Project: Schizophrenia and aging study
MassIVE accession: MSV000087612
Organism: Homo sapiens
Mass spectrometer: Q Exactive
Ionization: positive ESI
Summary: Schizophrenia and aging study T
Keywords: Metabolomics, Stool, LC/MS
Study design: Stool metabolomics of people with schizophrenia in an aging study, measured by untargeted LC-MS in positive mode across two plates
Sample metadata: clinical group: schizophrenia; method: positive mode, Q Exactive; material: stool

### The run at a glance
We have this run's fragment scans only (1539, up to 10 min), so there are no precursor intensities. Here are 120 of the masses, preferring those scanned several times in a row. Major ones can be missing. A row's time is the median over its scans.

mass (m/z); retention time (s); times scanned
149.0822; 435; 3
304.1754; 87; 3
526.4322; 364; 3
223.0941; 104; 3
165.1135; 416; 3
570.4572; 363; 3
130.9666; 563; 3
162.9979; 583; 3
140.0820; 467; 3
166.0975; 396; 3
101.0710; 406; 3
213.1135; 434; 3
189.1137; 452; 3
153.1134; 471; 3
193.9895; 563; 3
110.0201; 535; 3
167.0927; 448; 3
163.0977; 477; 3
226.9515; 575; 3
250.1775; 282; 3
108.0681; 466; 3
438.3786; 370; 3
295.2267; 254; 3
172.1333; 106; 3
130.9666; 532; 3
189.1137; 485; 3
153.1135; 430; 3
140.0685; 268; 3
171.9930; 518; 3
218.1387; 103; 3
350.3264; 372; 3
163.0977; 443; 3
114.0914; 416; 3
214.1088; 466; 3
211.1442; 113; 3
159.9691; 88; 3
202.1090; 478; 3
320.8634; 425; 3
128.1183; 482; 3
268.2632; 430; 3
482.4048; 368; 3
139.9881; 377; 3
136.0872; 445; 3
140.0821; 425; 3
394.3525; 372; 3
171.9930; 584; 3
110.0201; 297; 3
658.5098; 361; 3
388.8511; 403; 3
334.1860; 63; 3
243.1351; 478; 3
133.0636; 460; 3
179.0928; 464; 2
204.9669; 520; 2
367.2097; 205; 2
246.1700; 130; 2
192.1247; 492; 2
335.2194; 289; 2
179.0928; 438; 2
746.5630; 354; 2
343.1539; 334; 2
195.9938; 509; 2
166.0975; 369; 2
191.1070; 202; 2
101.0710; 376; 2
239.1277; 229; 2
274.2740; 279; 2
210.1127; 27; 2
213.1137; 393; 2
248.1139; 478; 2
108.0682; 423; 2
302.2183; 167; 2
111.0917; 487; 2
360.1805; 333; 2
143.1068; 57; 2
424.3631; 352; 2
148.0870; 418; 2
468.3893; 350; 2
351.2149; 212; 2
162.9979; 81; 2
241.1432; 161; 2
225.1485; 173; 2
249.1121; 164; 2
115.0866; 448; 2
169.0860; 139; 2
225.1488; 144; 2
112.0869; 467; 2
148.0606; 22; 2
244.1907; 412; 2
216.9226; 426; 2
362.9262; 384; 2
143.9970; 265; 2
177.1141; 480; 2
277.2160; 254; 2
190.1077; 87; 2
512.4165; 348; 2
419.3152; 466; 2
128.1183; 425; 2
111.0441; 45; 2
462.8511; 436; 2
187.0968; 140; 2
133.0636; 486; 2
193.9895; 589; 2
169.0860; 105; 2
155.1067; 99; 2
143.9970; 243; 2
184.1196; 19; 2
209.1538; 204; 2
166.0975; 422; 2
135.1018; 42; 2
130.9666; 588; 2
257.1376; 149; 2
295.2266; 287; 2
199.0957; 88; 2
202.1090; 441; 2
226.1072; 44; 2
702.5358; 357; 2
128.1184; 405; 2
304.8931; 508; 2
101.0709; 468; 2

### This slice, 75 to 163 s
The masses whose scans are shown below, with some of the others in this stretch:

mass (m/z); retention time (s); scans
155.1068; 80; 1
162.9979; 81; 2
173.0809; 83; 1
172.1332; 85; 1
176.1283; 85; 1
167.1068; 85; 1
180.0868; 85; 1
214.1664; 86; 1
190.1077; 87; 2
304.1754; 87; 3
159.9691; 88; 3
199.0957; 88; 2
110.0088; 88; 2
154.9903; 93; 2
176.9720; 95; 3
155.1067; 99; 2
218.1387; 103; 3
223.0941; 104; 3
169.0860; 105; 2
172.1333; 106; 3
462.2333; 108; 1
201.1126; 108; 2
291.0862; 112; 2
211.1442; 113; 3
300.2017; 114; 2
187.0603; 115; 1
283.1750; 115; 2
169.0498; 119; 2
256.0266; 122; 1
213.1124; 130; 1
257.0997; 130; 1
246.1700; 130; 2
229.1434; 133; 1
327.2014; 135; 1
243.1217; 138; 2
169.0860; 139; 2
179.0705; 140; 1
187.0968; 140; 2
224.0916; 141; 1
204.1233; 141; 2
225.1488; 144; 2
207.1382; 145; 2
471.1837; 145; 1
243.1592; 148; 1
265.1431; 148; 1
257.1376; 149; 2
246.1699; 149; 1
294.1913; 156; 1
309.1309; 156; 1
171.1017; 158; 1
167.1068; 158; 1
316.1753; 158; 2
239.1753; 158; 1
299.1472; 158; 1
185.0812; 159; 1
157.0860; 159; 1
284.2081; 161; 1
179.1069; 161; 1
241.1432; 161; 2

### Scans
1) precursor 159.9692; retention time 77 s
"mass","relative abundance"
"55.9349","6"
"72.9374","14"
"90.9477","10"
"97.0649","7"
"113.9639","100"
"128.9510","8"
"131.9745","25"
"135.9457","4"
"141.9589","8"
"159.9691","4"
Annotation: Likely inorganic or metal-containing ion.

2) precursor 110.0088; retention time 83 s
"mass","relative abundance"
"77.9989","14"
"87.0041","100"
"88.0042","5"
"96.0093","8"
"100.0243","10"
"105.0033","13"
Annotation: Reads as magnesium adduct ion (MgC3H4NO2+).

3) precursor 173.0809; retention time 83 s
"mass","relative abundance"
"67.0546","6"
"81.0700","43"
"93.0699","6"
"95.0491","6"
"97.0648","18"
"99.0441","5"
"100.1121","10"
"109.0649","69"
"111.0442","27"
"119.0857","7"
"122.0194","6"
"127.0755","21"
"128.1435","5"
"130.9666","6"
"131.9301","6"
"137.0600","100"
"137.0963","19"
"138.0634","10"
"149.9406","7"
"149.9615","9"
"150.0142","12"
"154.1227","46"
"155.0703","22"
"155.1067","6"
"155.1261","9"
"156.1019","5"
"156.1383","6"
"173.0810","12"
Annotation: Losses from the precursor: H2O to 155.0703, 2 H2O to 137.0600, CH2O2 to 127.0755, CH2O2 + H2O to 109.0649. Fragments: 137.0600 C8H9O2+, 111.0442 C6H7O2+, 109.0649 C7H9O+, 81.0700 C6H9+. Ion C8H13O4+, likely [M+H]+ of C8H12O4; structure open.

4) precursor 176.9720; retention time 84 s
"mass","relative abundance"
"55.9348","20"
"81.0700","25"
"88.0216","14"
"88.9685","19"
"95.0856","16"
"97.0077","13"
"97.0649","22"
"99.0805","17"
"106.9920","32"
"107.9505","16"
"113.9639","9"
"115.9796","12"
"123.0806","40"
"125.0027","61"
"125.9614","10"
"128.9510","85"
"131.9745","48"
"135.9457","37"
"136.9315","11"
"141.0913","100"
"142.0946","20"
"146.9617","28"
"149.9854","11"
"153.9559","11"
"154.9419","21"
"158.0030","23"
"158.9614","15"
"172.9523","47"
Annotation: Likely inorganic or metal-containing ion.

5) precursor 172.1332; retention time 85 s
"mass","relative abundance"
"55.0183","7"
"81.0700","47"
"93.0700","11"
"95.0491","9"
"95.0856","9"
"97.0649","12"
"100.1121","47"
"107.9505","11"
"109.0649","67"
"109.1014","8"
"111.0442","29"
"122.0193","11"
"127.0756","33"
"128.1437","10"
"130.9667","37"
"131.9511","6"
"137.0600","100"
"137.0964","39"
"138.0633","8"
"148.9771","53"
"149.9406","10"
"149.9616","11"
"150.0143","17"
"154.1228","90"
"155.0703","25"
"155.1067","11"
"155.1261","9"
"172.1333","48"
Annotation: Losses from the precursor: H2O to 154.1228, H2O + NH3 to 137.0964, C2H7N to 127.0756, C3H9NO2 to 81.0700. Fragments: 154.1228 C9H16NO+, 109.0649 C7H9O+, 81.0700 C6H9+. Ion formula C9H18NO2+; adduct and structure open.
Possible structures for C9H17NO2 [M+H]+ (probability):
0.47 gabapentin, NCC1(CC(=O)O)CCCCC1
0.53 none of these

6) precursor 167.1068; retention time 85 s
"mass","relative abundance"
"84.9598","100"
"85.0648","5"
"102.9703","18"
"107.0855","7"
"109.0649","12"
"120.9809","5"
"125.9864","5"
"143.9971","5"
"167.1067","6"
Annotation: Fragments: 109.0649 C7H9O+, 107.0855 C8H11+, 85.0648 C5H9O+. Ion C10H15O2+, likely [M+H]+ of C10H14O2; structure open. Some main peaks are unassigned, so the spectrum may be mixed.

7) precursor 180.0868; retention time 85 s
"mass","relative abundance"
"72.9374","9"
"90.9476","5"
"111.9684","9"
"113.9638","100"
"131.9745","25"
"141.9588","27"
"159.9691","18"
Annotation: Likely inorganic or metal-containing ion.

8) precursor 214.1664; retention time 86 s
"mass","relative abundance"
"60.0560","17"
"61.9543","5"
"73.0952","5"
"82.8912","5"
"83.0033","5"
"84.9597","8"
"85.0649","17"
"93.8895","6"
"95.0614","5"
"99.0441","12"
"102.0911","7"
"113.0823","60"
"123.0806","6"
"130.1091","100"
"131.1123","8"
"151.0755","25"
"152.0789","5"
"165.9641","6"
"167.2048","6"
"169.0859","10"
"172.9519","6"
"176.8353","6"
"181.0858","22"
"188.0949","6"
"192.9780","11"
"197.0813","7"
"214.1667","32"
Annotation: By mass alone: 113.0823 C4H9N4+. No confident formula. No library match.

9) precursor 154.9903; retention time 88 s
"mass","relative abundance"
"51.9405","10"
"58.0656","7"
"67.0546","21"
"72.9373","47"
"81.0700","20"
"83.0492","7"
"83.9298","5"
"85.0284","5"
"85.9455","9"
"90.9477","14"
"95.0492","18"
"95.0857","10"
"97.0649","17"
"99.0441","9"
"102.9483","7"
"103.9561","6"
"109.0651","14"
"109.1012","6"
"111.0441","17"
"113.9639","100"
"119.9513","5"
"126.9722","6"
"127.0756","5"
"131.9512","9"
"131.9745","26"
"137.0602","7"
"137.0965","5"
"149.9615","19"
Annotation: Reads as iron adduct ion (FeC4H7N2O+).

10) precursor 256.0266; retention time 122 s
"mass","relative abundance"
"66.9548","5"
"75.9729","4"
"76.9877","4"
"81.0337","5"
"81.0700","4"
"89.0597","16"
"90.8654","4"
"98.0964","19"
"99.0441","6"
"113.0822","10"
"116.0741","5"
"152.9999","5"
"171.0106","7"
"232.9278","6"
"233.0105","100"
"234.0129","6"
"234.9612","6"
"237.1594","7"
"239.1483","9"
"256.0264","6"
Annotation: By mass alone: 99.0441 C5H7O2+. No confident formula. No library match.

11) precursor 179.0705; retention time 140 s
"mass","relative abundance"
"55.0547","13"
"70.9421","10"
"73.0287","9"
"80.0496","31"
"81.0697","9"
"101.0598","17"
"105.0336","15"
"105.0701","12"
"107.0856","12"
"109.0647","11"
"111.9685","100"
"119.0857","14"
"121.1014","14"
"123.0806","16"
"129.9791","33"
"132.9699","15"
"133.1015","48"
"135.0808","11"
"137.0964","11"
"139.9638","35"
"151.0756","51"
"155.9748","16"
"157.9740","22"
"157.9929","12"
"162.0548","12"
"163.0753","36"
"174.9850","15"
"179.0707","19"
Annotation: Losses from the precursor: CO to 151.0756, CO2 to 135.0808, C2H2O3 to 105.0701. Assigned product ions: 151.0756 C9H11O2+, 123.0806 C8H11O+, 105.0336 C7H5O+. Tentative composition C10H11O3+. Some main peaks are unassigned, so the spectrum may be mixed.

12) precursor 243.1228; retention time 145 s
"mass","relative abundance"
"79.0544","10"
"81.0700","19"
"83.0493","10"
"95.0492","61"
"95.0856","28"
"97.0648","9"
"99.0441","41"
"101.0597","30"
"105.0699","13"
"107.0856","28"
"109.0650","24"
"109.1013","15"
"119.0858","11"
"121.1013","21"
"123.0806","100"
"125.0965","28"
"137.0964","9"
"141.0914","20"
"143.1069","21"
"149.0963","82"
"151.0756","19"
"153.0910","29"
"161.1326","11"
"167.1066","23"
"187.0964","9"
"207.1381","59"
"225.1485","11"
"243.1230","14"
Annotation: Losses from the precursor: C6H10O5 to 81.0700. Fragment formulas: 149.0963 C10H13O+, 123.0806 C8H11O+, 99.0441 C5H7O2+, 95.0492 C6H7O+. Ion C12H19O5+, likely [M+H]+ of C12H18O5; structure open.

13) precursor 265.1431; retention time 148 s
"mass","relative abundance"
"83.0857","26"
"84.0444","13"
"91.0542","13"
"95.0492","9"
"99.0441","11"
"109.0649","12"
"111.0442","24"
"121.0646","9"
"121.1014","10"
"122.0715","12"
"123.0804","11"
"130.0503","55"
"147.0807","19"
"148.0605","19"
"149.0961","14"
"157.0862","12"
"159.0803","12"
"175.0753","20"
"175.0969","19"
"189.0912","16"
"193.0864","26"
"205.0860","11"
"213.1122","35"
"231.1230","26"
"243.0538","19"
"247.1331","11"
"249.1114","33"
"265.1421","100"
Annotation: Losses from the precursor: H2O to 247.1331. Ion C15H21O4+, likely [M+H]+ of C15H20O4; structure open.

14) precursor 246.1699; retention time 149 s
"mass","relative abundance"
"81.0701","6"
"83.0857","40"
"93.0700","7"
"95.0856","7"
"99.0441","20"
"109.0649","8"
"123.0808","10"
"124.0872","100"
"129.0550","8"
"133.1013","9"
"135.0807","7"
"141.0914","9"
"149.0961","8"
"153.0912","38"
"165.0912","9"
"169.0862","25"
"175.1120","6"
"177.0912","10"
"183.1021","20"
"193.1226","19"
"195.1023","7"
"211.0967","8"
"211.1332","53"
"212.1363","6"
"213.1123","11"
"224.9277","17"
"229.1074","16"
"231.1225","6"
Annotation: Losses from the precursor: H2O + NH3 to 211.1332. Fragment formulas: 211.1332 C12H19O3+, 83.0857 C6H11+. Ion C12H24NO4+, likely [M+NH4]+ of C12H20O4; structure open.
Possible structures for C12H20O4 [M+NH4]+ (probability):
0.06 CC(=O)CCC(=O)CCCCCCC(=O)O (in silico)
0.04 3-(5,6-dihydroxyheptyl)-4-methyl-2H-furan-5-one, CC1=C(CCCCC(O)C(C)O)COC1=O
0.90 none of these

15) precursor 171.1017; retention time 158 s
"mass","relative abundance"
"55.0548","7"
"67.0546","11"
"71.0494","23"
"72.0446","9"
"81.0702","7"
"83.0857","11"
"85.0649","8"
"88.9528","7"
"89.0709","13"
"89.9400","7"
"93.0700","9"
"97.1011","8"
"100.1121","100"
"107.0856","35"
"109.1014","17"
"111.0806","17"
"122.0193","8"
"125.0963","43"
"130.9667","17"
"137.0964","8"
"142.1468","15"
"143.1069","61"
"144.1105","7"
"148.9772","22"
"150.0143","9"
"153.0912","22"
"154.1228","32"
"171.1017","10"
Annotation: Losses from the precursor: H2O to 153.0912, CO to 143.1069, CH2O2 to 125.0963, CH2O2 + H2O to 107.0856. Ion C9H15O3+, likely [M+H]+ of C9H14O3; structure open.

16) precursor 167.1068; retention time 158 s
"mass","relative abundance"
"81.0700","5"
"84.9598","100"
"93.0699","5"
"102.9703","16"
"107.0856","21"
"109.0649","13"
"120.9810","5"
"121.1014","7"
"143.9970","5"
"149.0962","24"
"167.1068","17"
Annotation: Losses from the precursor: H2O to 149.0962, C2H4O2 to 107.0856. Assigned ions: 149.0962 C10H13O+, 121.1014 C9H13+, 109.0649 C7H9O+, 107.0856 C8H11+. Ion C10H15O2+, likely [M+H]+ of C10H14O2; structure open. Some main peaks are unassigned, so the spectrum may be mixed.

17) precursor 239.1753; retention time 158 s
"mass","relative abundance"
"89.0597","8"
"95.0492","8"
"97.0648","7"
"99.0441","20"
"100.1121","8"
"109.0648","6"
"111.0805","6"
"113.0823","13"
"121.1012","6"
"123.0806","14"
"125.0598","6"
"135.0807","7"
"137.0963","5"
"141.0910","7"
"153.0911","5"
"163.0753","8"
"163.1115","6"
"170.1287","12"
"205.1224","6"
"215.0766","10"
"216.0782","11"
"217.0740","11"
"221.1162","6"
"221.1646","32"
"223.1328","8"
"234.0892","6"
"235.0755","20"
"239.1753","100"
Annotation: Losses from the precursor: H2O to 221.1646. Tentative composition C13H23N2O2+.

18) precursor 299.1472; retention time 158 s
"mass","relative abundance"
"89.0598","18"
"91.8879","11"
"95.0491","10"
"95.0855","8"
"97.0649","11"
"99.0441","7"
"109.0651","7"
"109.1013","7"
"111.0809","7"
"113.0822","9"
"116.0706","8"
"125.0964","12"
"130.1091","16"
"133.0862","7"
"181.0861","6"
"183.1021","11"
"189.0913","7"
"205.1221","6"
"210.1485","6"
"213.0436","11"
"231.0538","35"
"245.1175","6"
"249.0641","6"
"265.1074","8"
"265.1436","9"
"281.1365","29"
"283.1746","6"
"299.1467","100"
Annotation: Losses from the precursor: H2O to 281.1365. By mass alone: 125.0964 C8H13O+, 113.0822 C4H9N4+, 97.0649 C6H9O+, 95.0491 C6H7O+, 89.0598 C4H9O2+. Commonly read as 89.0598 (polyethylene glycol unit), though other structures fit. No confident formula. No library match.

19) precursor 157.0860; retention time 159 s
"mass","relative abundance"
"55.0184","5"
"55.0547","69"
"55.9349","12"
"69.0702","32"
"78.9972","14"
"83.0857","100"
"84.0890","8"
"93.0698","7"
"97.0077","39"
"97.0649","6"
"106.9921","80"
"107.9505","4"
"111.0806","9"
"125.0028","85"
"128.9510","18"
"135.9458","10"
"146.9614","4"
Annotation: Losses from the precursor: C2H2O3 to 83.0857. Ion C8H13O3+, likely [M+H]+ of C8H12O3; structure open. Some main peaks are unassigned, so the spectrum may be mixed.

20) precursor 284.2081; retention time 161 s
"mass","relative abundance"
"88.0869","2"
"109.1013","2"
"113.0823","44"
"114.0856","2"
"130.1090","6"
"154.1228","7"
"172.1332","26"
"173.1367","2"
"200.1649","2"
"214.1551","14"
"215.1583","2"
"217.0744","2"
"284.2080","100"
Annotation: By mass alone: 113.0823 C4H9N4+, 88.0869 C3H10N3+. Formula candidates: C13H26N5O2+ 0.32. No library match.

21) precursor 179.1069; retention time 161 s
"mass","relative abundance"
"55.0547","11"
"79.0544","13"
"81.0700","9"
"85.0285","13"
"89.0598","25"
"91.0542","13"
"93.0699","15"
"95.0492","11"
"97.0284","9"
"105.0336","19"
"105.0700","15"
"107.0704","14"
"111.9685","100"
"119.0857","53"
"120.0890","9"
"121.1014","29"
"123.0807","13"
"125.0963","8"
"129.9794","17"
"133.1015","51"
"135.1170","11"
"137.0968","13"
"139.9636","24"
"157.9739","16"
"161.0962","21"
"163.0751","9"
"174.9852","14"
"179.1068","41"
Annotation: Losses from the precursor: H2O to 161.0962, C2H2O to 137.0968, CH2O2 to 133.1015, C2H4O2 to 119.0857. Ion C11H15O2+, likely [M+H]+ of C11H14O2; structure open.

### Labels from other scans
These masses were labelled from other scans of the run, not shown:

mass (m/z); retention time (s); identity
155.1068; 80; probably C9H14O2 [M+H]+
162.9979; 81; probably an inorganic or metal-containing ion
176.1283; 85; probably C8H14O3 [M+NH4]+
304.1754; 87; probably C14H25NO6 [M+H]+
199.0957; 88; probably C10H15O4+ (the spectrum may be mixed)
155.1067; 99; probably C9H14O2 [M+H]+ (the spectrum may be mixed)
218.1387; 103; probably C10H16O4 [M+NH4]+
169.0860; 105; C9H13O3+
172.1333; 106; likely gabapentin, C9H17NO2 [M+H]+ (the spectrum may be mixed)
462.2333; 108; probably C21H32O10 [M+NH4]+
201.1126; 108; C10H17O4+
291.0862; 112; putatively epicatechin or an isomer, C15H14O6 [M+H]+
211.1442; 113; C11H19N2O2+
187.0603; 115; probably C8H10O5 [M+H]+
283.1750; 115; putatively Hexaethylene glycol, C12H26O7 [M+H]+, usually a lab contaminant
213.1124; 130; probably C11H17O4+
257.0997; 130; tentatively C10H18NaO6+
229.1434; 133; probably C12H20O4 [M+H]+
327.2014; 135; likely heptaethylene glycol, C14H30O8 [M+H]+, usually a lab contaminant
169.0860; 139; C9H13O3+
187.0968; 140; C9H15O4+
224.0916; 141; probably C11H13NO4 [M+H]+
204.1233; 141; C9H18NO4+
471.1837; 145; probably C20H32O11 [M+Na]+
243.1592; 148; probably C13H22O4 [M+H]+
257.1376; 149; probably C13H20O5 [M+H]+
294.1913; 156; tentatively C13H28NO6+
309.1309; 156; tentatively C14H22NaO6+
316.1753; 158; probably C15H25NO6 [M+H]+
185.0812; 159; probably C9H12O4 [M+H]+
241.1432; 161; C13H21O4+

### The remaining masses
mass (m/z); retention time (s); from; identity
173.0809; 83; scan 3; probably C8H12O4 [M+H]+
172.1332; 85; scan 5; C9H18NO2+
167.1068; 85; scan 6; probably C10H14O2 [M+H]+ (the spectrum may be mixed)
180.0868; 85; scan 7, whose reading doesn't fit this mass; no label
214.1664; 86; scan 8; no label
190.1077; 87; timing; probably [M+NH4]+ of the molecule that gives 173.0809 (C8H12O4)
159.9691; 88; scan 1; probably an inorganic or metal-containing ion
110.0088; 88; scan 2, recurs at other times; probably a magnesium adduct ion (perhaps background, or a peak's tail)
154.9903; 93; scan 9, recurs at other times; probably an iron adduct ion (perhaps background, or a peak's tail)
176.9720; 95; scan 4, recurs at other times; probably an inorganic or metal-containing ion (perhaps background, or a peak's tail)
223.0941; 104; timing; probably [M+Na]+ of the molecule that gives 218.1387 (C10H16O4)
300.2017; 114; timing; probably [M+NH4]+ of the molecule that gives 283.1750 (putatively Hexaethylene glycol), usually a lab contaminant
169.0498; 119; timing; probably [M+H-H2O]+ of the molecule that gives 187.0603 (C8H10O5)
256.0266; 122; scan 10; no label
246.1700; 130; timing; probably [M+NH4]+ of the molecule that gives 229.1434 (C12H20O4)
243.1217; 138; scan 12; probably C12H18O5 [M+H]+
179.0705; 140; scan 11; tentatively C10H11O3+ (the spectrum may be mixed)
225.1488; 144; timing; probably [M+H-H2O]+ of the molecule that gives 243.1592 (C13H22O4)
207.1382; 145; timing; probably [M+H-2H2O]+ of the molecule that gives 243.1592 (C13H22O4)
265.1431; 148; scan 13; probably C15H20O4 [M+H]+
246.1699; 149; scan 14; probably C12H20O4 [M+NH4]+
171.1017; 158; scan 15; probably C9H14O3 [M+H]+
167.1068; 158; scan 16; probably C10H14O2 [M+H]+ (the spectrum may be mixed)
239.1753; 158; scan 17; tentatively C13H23N2O2+
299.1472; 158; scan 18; no label
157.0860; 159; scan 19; probably C8H12O3 [M+H]+ (the spectrum may be mixed)
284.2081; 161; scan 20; no label
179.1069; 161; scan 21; probably C11H14O2 [M+H]+

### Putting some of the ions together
- At 83 s, 2 masses probably come from one molecule, C8H12O4: 173.0809 [M+H]+ and 190.1077 [M+NH4]+.
- At 103 s, 2 masses probably come from one molecule, C10H16O4: 218.1387 [M+NH4]+ and 223.0941 [M+Na]+.
- At 115 s, 2 masses probably come from one molecule, C8H10O5: 187.0603 [M+H]+ and 169.0498 [M+H-H2O]+.
- At 115 s, 2 masses probably come from one molecule, putatively Hexaethylene glycol (C12H26O7), usually a lab contaminant: 283.1750 [M+H]+ and 300.2017 [M+NH4]+.
- At 133 s, 2 masses probably come from one molecule, C12H20O4: 229.1434 [M+H]+ and 246.1700 [M+NH4]+.
- At 148 s, 3 masses probably come from one molecule, C13H22O4: 243.1592 [M+H]+, 225.1488 [M+H-H2O]+ and 207.1382 [M+H-2H2O]+.